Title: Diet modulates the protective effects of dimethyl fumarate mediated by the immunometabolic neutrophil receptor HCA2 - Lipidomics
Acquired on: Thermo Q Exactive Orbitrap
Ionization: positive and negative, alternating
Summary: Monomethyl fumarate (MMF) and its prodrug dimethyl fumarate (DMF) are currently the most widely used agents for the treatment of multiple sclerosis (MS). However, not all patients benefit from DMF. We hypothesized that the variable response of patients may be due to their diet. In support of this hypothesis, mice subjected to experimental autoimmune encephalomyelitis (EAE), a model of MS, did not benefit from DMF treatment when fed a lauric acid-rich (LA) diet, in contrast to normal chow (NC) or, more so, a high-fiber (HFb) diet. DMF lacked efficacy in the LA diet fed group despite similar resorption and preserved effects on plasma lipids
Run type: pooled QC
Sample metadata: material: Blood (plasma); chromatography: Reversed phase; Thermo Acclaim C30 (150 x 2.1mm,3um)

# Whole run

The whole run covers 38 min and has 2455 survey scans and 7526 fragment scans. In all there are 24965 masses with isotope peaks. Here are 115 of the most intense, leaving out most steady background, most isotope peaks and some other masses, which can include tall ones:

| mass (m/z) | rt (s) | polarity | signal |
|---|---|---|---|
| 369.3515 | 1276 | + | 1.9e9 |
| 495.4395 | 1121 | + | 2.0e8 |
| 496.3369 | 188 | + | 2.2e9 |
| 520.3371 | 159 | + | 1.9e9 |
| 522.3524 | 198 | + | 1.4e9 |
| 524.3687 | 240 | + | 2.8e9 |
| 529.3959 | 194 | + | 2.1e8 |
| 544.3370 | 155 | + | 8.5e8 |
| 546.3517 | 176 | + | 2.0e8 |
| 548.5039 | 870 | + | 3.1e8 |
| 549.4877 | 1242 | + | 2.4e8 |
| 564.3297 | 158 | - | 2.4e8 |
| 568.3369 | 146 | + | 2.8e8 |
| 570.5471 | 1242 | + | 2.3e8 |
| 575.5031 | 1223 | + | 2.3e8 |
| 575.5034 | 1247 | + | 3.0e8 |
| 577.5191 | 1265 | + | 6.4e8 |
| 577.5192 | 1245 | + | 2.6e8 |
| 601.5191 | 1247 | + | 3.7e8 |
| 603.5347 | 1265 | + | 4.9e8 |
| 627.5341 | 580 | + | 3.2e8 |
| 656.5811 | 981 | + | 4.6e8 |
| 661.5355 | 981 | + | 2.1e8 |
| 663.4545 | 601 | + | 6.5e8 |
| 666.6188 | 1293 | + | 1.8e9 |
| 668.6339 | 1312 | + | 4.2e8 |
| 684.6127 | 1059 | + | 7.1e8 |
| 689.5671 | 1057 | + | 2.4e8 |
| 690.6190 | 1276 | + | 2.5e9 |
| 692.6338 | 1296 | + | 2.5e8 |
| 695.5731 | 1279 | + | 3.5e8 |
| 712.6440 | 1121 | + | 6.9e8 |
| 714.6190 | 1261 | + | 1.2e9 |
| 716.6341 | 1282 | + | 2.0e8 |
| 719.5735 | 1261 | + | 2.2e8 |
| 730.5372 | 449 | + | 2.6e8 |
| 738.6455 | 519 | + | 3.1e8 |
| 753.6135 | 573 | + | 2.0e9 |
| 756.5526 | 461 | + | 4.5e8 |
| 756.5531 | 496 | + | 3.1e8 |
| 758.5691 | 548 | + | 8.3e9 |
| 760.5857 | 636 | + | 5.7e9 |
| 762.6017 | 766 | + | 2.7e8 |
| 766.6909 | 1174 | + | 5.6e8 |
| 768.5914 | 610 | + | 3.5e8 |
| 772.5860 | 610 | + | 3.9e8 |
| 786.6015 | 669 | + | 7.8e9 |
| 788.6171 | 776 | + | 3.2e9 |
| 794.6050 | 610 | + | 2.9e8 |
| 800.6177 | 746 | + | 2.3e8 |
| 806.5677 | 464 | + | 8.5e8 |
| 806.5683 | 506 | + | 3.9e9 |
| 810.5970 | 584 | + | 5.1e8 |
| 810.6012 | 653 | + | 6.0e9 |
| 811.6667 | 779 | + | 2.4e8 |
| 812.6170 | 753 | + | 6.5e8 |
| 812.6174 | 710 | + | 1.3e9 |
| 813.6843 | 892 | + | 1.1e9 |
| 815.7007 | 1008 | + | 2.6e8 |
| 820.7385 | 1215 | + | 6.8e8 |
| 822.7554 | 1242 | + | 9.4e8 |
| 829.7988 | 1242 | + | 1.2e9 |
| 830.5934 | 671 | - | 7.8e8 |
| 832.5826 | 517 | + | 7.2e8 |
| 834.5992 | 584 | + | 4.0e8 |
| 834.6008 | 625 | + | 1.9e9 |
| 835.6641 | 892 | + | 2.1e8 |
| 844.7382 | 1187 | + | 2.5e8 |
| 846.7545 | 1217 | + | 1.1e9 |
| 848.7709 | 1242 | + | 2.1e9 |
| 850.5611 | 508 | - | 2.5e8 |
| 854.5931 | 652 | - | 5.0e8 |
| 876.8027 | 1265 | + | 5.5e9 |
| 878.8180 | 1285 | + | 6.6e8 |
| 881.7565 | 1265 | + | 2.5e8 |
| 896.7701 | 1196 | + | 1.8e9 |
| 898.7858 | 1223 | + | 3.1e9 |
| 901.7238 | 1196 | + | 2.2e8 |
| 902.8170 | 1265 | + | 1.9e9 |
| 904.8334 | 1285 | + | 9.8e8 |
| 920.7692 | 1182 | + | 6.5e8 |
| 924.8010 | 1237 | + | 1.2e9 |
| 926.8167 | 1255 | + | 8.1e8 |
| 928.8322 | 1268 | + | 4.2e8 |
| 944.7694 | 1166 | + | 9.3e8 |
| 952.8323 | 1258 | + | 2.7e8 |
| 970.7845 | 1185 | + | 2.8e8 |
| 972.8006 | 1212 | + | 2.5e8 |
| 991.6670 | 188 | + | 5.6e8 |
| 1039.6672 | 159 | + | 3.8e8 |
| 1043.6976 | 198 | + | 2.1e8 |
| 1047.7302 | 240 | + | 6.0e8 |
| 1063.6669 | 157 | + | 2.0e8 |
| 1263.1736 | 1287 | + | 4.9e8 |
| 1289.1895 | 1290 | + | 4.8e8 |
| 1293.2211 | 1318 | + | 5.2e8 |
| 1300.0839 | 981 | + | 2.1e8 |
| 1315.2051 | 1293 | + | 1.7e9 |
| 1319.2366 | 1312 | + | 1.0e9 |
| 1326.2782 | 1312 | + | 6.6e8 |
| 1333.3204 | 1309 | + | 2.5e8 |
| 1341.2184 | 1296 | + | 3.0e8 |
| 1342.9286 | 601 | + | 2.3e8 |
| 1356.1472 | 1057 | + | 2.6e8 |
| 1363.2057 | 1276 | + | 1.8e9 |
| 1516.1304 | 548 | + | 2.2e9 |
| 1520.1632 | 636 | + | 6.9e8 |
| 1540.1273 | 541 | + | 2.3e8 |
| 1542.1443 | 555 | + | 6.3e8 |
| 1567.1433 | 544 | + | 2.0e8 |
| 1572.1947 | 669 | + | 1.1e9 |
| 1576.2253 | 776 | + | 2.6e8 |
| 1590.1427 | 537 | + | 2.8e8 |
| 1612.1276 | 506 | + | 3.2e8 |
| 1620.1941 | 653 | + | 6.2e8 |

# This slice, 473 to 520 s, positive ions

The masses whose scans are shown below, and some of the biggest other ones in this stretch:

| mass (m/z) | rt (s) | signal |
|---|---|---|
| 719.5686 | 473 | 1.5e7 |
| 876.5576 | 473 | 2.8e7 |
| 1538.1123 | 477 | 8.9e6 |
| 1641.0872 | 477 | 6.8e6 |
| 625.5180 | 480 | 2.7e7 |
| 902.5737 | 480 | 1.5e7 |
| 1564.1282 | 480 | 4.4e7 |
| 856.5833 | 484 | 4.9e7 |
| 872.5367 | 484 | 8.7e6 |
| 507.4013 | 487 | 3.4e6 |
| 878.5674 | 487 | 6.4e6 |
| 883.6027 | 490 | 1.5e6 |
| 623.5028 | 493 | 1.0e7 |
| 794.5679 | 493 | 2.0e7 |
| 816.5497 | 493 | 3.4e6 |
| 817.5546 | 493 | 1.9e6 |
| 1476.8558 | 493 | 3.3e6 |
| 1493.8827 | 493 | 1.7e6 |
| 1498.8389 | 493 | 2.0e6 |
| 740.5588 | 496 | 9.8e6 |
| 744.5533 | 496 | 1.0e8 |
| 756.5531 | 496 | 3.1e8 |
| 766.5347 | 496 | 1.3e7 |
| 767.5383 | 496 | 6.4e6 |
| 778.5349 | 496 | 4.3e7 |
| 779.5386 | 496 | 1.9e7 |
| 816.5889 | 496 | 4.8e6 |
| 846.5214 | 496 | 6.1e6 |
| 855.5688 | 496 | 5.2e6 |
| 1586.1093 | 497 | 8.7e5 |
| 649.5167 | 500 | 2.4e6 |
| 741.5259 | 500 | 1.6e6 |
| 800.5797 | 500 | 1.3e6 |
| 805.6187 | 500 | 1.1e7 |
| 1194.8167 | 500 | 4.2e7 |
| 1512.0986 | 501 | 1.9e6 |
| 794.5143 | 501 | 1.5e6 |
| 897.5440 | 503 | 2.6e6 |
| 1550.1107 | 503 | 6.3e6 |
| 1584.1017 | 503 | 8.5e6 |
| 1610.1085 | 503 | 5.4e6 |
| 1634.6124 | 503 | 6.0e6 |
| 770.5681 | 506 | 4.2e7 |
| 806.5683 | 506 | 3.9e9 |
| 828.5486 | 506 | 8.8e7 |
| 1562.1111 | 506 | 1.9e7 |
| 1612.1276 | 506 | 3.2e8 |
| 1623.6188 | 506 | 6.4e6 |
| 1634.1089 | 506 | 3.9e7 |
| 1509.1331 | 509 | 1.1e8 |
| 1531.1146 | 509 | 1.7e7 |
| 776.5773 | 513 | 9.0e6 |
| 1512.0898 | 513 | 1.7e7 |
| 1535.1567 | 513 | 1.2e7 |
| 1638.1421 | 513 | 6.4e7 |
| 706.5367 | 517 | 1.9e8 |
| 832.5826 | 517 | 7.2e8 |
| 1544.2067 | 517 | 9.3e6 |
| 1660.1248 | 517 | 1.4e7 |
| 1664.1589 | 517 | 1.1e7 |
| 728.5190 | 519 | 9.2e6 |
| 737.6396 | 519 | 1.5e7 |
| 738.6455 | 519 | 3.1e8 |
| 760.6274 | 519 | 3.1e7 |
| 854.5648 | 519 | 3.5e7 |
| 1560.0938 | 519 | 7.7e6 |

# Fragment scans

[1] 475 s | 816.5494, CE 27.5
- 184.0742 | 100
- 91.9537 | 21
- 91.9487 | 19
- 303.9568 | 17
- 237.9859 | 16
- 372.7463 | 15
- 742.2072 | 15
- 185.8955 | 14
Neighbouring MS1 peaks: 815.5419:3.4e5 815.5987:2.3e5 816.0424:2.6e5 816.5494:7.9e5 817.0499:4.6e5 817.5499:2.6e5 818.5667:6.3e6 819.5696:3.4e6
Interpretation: Best ion formula, uncertain: C47H79NO8P+. This scan alone may not settle the call.

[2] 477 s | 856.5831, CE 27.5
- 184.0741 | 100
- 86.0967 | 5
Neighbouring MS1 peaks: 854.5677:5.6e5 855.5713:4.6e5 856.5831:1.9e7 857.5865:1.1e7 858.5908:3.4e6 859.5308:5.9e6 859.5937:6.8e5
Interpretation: Lipid PC 42:9 (C50H82NO8P, [M+H]+); chains and positions are not fixed.
Assigned peaks:
  m/z 86.0967 C5H12N+
  m/z 184.0741 C5H15NO4P+

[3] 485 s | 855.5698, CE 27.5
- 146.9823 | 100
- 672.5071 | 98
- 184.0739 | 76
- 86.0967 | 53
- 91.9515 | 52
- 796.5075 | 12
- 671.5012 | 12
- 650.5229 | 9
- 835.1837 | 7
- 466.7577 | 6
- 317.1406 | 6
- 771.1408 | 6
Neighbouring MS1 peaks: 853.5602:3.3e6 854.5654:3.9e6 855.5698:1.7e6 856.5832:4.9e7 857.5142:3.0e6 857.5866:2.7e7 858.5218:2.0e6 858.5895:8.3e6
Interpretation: A weak lead: PC 40:7, C48H82NO8P, [M+Na]+. What was isolated is the M+1 isotope of that ion.

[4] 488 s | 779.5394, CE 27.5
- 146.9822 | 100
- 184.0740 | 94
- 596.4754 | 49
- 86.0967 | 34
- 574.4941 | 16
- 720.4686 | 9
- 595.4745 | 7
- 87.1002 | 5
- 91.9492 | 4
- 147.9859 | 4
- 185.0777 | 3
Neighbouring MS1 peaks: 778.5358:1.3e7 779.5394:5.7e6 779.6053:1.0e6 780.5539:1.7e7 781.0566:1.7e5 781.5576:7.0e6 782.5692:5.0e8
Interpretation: The ion is C42H78NNaO8P+. What was isolated is the M+1 isotope of that ion.

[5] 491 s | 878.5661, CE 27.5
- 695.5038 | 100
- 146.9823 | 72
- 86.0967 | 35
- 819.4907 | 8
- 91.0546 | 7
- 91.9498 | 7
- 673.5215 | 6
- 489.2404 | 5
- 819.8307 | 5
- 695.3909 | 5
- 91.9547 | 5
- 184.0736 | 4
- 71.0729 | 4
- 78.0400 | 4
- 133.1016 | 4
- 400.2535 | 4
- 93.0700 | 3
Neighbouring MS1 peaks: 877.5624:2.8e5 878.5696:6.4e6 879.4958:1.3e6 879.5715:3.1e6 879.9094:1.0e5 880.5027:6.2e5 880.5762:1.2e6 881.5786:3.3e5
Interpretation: This mass peaks at the same time as that of scan 2, and the two masses fit one molecule, C50H82NO8P, as [M+H]+ there and [M+Na]+ here. That would make the ion C50H82NNaO8P+.
Assigned peaks:
  m/z 86.0967 C5H12N+
  m/z 91.0546 C7H7+
  m/z 146.9823 C2H5NaO4P+
  m/z 819.4907 C47H73NaO8P+ (C3H9N lost)

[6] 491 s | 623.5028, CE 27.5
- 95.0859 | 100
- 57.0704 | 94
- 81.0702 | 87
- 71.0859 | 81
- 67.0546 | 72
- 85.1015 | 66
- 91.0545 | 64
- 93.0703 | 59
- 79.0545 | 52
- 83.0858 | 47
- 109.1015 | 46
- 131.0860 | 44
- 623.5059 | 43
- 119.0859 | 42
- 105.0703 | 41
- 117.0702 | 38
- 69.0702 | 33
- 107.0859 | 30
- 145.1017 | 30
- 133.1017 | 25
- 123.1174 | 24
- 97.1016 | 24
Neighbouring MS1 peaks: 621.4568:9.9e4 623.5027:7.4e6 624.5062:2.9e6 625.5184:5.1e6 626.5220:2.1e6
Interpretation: Best ion formula, uncertain: C41H67O4+.
Assigned peaks:
  m/z 57.0704 C4H9+
  m/z 67.0546 C5H7+
  m/z 69.0702 C5H9+
  m/z 71.0859 C5H11+
  m/z 79.0545 C6H7+
  m/z 81.0702 C6H9+
  m/z 83.0858 C6H11+
  m/z 85.1015 C6H13+
  m/z 91.0545 C7H7+
  m/z 93.0703 C7H9+
  m/z 95.0859 C7H11+
  m/z 97.1016 C7H13+
  m/z 105.0703 C8H9+
  m/z 107.0859 C8H11+
  m/z 109.1015 C8H13+
  m/z 117.0702 C9H9+
  m/z 119.0859 C9H11+
  m/z 123.1174 C9H15+
  m/z 131.0860 C10H11+
  m/z 133.1017 C10H13+
  m/z 145.1017 C11H13+
  m/z 623.5059 precursor

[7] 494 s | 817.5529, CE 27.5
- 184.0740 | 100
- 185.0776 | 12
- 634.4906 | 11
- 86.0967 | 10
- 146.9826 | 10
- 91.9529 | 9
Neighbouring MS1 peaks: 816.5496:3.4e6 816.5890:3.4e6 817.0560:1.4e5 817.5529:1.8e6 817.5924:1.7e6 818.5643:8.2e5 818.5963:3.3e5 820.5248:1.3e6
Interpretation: Best ion formula, uncertain: C45H80NNaO8P+. What was isolated is the M+1 isotope of that ion. The spectrum may be mixed.

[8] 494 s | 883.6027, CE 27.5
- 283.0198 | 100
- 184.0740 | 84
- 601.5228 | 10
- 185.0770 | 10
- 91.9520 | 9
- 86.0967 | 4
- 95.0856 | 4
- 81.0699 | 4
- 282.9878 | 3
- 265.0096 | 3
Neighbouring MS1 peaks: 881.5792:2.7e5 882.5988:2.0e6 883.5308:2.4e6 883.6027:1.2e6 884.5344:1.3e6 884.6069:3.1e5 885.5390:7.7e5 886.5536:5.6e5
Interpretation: Probably PC 44:10, C52H84NO8P, as [M+H]+. What was isolated is the M+1 isotope of that ion. The spectrum may be mixed.

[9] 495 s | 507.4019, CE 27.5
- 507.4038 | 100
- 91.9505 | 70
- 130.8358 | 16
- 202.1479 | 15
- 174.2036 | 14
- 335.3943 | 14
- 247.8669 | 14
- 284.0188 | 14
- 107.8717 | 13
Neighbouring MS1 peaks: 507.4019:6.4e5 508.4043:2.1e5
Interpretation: The ion is C29H56NaO5+. This scan alone may not settle the call. Much of the strong signal is not assigned to this ion.

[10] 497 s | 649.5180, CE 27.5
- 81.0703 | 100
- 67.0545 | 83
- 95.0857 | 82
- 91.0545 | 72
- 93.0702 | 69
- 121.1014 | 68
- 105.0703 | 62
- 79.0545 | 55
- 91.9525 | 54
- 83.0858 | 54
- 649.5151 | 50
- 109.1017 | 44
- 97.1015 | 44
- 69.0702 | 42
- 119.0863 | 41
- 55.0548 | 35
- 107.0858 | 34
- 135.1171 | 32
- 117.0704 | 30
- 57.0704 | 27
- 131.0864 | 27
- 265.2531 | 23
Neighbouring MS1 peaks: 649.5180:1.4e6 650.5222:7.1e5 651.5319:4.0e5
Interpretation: Likely formula C43H70O5 ([M+H-H2O]+, ion C43H69O4+).
Assigned peaks:
  m/z 55.0548 C4H7+
  m/z 57.0704 C4H9+
  m/z 67.0545 C5H7+
  m/z 69.0702 C5H9+
  m/z 79.0545 C6H7+
  m/z 81.0703 C6H9+
  m/z 83.0858 C6H11+
  m/z 91.0545 C7H7+
  m/z 93.0702 C7H9+
  m/z 95.0857 C7H11+
  m/z 97.1015 C7H13+
  m/z 105.0703 C8H9+
  m/z 107.0858 C8H11+
  m/z 109.1017 C8H13+
  m/z 117.0704 C9H9+
  m/z 119.0863 C9H11+
  m/z 121.1014 C9H13+
  m/z 131.0864 C10H11+
  m/z 135.1171 C10H15+
  m/z 265.2531 C18H33O+
  m/z 649.5151 precursor

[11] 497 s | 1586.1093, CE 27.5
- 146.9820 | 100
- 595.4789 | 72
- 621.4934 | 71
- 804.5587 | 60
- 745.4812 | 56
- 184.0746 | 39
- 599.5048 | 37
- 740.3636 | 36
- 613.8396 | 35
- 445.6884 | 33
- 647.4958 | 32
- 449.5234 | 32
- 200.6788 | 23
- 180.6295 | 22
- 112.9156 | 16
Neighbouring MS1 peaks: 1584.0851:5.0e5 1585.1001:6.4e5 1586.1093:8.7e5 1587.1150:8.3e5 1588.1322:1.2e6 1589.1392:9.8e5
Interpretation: Best ion formula, uncertain: C88H160N2NaO16P2+. Another ion of the same compound would help confirm this. Much of the strong signal is not assigned to this ion.

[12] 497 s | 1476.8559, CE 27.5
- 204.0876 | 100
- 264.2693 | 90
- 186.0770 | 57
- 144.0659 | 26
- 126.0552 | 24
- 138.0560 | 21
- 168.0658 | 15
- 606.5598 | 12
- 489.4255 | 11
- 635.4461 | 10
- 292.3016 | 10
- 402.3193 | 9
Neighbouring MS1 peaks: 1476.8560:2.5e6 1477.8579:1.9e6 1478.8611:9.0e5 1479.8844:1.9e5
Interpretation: Likely formula C73H125N3O27 ([M+H]+, ion C73H126N3O27+). Class: Sphingolipids.
Assigned peaks:
  m/z 126.0552 C6H8NO2+
  m/z 138.0560 C7H8NO2+
  m/z 144.0659 C6H10NO3+
  m/z 168.0658 C8H10NO3+
  m/z 186.0770 C8H12NO4+
  m/z 204.0876 C8H14NO5+
  m/z 264.2693 C18H34N+
  m/z 292.3016 C20H38N+
  m/z 402.3193 C29H40N+

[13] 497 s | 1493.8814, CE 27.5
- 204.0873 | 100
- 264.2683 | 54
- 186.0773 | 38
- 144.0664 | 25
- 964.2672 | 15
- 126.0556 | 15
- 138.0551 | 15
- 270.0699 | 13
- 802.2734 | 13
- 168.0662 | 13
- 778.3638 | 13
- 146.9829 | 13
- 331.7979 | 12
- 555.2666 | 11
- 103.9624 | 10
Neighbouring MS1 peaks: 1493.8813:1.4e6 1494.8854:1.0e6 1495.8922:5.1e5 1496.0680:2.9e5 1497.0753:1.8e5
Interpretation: Appears at about the same time as scan 12, and the two masses fit one molecule, C73H125N3O27, as [M+H]+ there and [M+NH4]+ here. That would make the ion C73H129N4O27+.
Assigned peaks:
  m/z 126.0556 C6H8NO2+
  m/z 138.0551 C7H8NO2+
  m/z 144.0664 C6H10NO3+
  m/z 168.0662 C8H10NO3+
  m/z 186.0773 C8H12NO4+
  m/z 204.0873 C8H14NO5+
  m/z 264.2683 C18H34N+

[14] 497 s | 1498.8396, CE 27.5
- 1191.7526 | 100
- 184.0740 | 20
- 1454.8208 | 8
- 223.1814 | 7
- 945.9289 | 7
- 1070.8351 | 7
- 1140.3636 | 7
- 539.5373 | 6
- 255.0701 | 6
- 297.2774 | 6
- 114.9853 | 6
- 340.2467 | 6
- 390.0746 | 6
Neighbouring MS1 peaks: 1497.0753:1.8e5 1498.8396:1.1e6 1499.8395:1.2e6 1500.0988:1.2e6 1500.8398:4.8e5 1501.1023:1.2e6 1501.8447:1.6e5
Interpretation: Comes out with scan 12, and together they fit one molecule, C73H125N3O27, as [M+H]+ there and [M+Na]+ here. That would make the ion C73H125N3NaO27+.
Assigned peaks:
  m/z 223.1814 C13H23N2O+

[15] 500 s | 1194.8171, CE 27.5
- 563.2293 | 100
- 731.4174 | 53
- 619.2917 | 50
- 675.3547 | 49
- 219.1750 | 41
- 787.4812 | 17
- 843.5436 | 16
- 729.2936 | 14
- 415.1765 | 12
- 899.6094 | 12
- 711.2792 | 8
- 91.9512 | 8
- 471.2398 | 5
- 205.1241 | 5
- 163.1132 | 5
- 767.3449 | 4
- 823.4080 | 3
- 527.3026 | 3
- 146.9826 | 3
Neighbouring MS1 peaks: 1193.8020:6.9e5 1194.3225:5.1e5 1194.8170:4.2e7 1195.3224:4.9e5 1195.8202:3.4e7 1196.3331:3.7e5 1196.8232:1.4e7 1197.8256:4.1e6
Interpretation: Best ion formula, uncertain: C73H112NO12+.
Assigned peaks:
  m/z 163.1132 C11H15O+
  m/z 205.1241 C13H17O2+
  m/z 219.1750 C15H23O+
  m/z 415.1765 C23H27O7+
  m/z 471.2398 C27H35O7+
  m/z 675.3547 C40H51O9+
  m/z 729.2936 C41H45O12+
  m/z 731.4174 C44H59O9+
  m/z 787.4812 C48H67O9+
  m/z 843.5436 C52H75O9+
  m/z 899.6094 C56H83O9+

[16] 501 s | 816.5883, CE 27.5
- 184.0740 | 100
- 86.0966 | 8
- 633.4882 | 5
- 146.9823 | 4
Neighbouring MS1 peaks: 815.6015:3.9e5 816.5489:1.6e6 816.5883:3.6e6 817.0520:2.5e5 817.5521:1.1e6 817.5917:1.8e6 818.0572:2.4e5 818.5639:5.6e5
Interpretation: Best ion formula, uncertain: C46H84NNaO7P+.
Assigned peaks:
  m/z 86.0966 C5H12N+
  m/z 146.9823 C2H5NaO4P+

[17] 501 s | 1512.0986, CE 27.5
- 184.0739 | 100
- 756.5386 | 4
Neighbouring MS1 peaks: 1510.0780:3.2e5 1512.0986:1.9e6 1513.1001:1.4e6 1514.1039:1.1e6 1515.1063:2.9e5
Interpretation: Probably PC 34:3, C42H78NO8P, as [2M+H]+. Another ion of the same compound would help confirm this.
Assigned peaks:
  m/z 184.0739 C5H15NO4P+

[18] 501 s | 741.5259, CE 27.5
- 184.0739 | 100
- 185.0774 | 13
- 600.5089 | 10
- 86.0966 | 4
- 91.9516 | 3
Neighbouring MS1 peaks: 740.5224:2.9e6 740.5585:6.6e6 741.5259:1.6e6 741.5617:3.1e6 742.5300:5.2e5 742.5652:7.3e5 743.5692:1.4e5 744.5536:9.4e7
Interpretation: The ion is C41H75NO8P+. What was isolated is the M+1 isotope of that ion. The spectrum may be mixed.

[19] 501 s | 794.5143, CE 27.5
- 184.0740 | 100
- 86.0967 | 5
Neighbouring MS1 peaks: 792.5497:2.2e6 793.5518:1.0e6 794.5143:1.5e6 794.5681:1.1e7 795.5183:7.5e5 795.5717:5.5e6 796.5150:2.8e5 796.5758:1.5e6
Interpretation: A weak lead: PC 34:3, C42H78NO8P, [M+K]+. Another ion of the same compound would help confirm this. The spectrum may be mixed.
Assigned peaks:
  m/z 86.0967 C5H12N+

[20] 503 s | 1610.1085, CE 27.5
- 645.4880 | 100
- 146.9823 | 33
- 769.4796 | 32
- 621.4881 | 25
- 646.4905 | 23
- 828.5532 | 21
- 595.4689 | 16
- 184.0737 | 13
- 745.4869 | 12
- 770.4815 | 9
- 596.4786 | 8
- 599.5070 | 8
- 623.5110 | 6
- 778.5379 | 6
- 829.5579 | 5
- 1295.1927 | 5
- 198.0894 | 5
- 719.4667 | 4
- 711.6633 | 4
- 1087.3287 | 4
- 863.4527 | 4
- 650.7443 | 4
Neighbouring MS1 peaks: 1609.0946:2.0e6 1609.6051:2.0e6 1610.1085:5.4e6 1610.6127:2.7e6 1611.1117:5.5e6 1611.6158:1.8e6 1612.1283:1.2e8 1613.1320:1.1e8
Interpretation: Best ion formula, uncertain: C90H160N2NaO16P2+. Another ion of the same compound would help confirm this. Much of the strong signal is not assigned to this ion.

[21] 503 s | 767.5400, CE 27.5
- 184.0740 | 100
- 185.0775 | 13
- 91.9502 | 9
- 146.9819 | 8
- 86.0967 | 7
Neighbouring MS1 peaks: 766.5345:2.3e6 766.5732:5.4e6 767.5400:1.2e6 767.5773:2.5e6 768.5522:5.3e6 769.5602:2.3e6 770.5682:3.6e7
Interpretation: The ion is C41H78NNaO8P+. What was isolated is the M+1 isotope of that ion. The spectrum may be mixed.

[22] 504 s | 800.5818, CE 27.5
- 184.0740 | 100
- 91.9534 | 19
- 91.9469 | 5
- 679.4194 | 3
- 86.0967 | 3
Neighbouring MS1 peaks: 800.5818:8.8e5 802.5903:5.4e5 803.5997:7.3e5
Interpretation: Probably PC 36:3;O, C44H82NO9P, as [M+H]+. This scan alone may not settle the call.
Assigned peaks:
  m/z 184.0740 C5H15NO4P+

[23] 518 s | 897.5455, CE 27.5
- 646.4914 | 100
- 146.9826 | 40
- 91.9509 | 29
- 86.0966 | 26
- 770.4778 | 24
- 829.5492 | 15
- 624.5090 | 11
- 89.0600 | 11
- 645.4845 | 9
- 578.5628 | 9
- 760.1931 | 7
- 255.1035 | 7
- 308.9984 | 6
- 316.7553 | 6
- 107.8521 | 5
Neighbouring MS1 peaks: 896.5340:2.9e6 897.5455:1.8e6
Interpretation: Fragments with one fitting formula: 89.0600 C4H9O2+, 86.0966 C5H12N+.

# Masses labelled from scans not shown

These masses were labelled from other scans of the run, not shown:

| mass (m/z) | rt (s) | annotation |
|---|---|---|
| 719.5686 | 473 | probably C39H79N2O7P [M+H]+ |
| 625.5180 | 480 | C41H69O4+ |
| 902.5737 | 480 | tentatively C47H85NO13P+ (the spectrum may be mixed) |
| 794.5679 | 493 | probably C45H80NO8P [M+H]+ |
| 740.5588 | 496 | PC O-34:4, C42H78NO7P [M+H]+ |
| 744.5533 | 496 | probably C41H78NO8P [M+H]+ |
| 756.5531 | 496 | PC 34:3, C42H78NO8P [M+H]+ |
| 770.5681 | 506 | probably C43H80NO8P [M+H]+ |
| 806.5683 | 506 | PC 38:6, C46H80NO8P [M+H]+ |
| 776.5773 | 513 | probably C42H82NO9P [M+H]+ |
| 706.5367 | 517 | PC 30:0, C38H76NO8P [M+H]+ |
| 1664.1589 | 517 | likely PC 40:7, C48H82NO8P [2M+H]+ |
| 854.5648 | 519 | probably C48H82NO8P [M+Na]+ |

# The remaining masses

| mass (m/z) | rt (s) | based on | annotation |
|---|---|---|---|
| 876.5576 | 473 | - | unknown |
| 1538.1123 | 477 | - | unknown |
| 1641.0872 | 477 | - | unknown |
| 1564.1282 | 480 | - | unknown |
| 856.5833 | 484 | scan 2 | PC 42:9, C50H82NO8P [M+H]+ |
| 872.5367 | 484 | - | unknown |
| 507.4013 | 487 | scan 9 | probably C29H56NaO5+ (the spectrum may be mixed) |
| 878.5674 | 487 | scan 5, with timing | probably [M+Na]+ of the molecule that gives 856.5833 (PC 42:9) |
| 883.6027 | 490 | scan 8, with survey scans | probably an isotope peak of 882.5985 |
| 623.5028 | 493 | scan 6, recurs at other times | tentatively C41H67O4+ (perhaps background, or a peak's tail) |
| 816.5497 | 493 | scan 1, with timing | tentatively C47H79NO8P+, though it may just be [M+Na]+ of the molecule that gives 794.5679 (C45H80NO8P) |
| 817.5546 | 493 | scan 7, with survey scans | probably an isotope peak of 816.5497 |
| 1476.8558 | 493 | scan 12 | probably C73H125N3O27 [M+H]+ |
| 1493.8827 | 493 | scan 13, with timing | probably [M+NH4]+ of the molecule that gives 1476.8558 (C73H125N3O27) |
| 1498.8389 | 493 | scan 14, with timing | probably [M+Na]+ of the molecule that gives 1476.8558 (C73H125N3O27) |
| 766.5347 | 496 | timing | probably [M+Na]+ of the molecule that gives 744.5533 (C41H78NO8P) |
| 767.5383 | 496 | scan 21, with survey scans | probably an isotope peak of 766.5347 |
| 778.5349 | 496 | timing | probably [M+Na]+ of the molecule that gives 756.5531 (PC 34:3) |
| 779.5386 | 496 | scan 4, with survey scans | probably an isotope peak of 778.5349 |
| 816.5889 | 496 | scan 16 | tentatively C46H84NNaO7P+ |
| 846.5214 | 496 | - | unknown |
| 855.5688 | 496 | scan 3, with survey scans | probably an isotope peak of 854.5659 |
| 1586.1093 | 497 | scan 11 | tentatively C88H160N2NaO16P2+ (the spectrum may be mixed) |
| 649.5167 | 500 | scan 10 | probably C43H70O5 [M+H-H2O]+ |
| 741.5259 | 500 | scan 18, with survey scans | probably an isotope peak of 740.5223 |
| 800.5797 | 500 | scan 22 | likely PC 36:3;O, C44H82NO9P [M+H]+ |
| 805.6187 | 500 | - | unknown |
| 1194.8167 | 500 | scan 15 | tentatively C73H112NO12+ |
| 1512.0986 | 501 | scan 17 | likely PC 34:3, C42H78NO8P [2M+H]+ |
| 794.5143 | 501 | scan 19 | tentatively PC 34:3, C42H78NO8P [M+K]+ (the spectrum may be mixed) |
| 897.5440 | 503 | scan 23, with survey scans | probably an isotope peak of 896.5341 |
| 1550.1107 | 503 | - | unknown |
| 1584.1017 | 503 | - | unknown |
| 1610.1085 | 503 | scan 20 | tentatively C90H160N2NaO16P2+ (the spectrum may be mixed) |
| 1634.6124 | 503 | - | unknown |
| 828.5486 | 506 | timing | probably [M+Na]+ of the molecule that gives 806.5683 (PC 38:6) |
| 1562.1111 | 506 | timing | probably [2M+Na]+ of the molecule that gives 770.5681 (C43H80NO8P) |
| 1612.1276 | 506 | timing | probably [2M+H]+ of the molecule that gives 806.5683 (PC 38:6) |
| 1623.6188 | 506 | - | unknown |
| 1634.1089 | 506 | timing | probably [2M+Na]+ of the molecule that gives 806.5683 (PC 38:6) |
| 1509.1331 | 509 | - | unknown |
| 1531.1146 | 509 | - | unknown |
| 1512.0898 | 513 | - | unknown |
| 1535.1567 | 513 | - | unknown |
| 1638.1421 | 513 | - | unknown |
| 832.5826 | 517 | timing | probably [M+H]+ of the molecule that gives 1664.1589 (likely PC 40:7) |
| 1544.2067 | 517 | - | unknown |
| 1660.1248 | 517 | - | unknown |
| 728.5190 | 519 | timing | probably [M+Na]+ of the molecule that gives 706.5367 (PC 30:0) |
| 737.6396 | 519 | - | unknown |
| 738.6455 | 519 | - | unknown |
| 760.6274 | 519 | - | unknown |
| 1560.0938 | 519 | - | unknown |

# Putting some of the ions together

- At 484 s, 2 masses probably come from one molecule, PC 42:9 (C50H82NO8P): 856.5833 [M+H]+ and 878.5674 [M+Na]+.
- At 493 s, 3 masses probably come from one molecule, C73H125N3O27: 1476.8558 [M+H]+, 1498.8389 [M+Na]+ and 1493.8827 [M+NH4]+.
- At 496 s, 2 masses probably come from one molecule, PC 34:3 (C42H78NO8P): 756.5531 [M+H]+ and 778.5349 [M+Na]+.
- At 496 s, 2 masses probably come from one molecule, C41H78NO8P: 744.5533 [M+H]+ and 766.5347 [M+Na]+.
- At 506 s, 4 masses probably come from one molecule, PC 38:6 (C46H80NO8P): 806.5683 [M+H]+, 828.5486 [M+Na]+, 1612.1276 [2M+H]+ and 1634.1089 [2M+Na]+.
- At 506 s, 2 masses probably come from one molecule, C43H80NO8P: 770.5681 [M+H]+ and 1562.1111 [2M+Na]+.
- At 517 s, 2 masses probably come from one molecule, PC 30:0 (C38H76NO8P): 706.5367 [M+H]+ and 728.5190 [M+Na]+.
- At 517 s, 2 masses probably come from one molecule, likely PC 40:7 (C48H82NO8P): 1664.1589 [2M+H]+ and 832.5826 [M+H]+.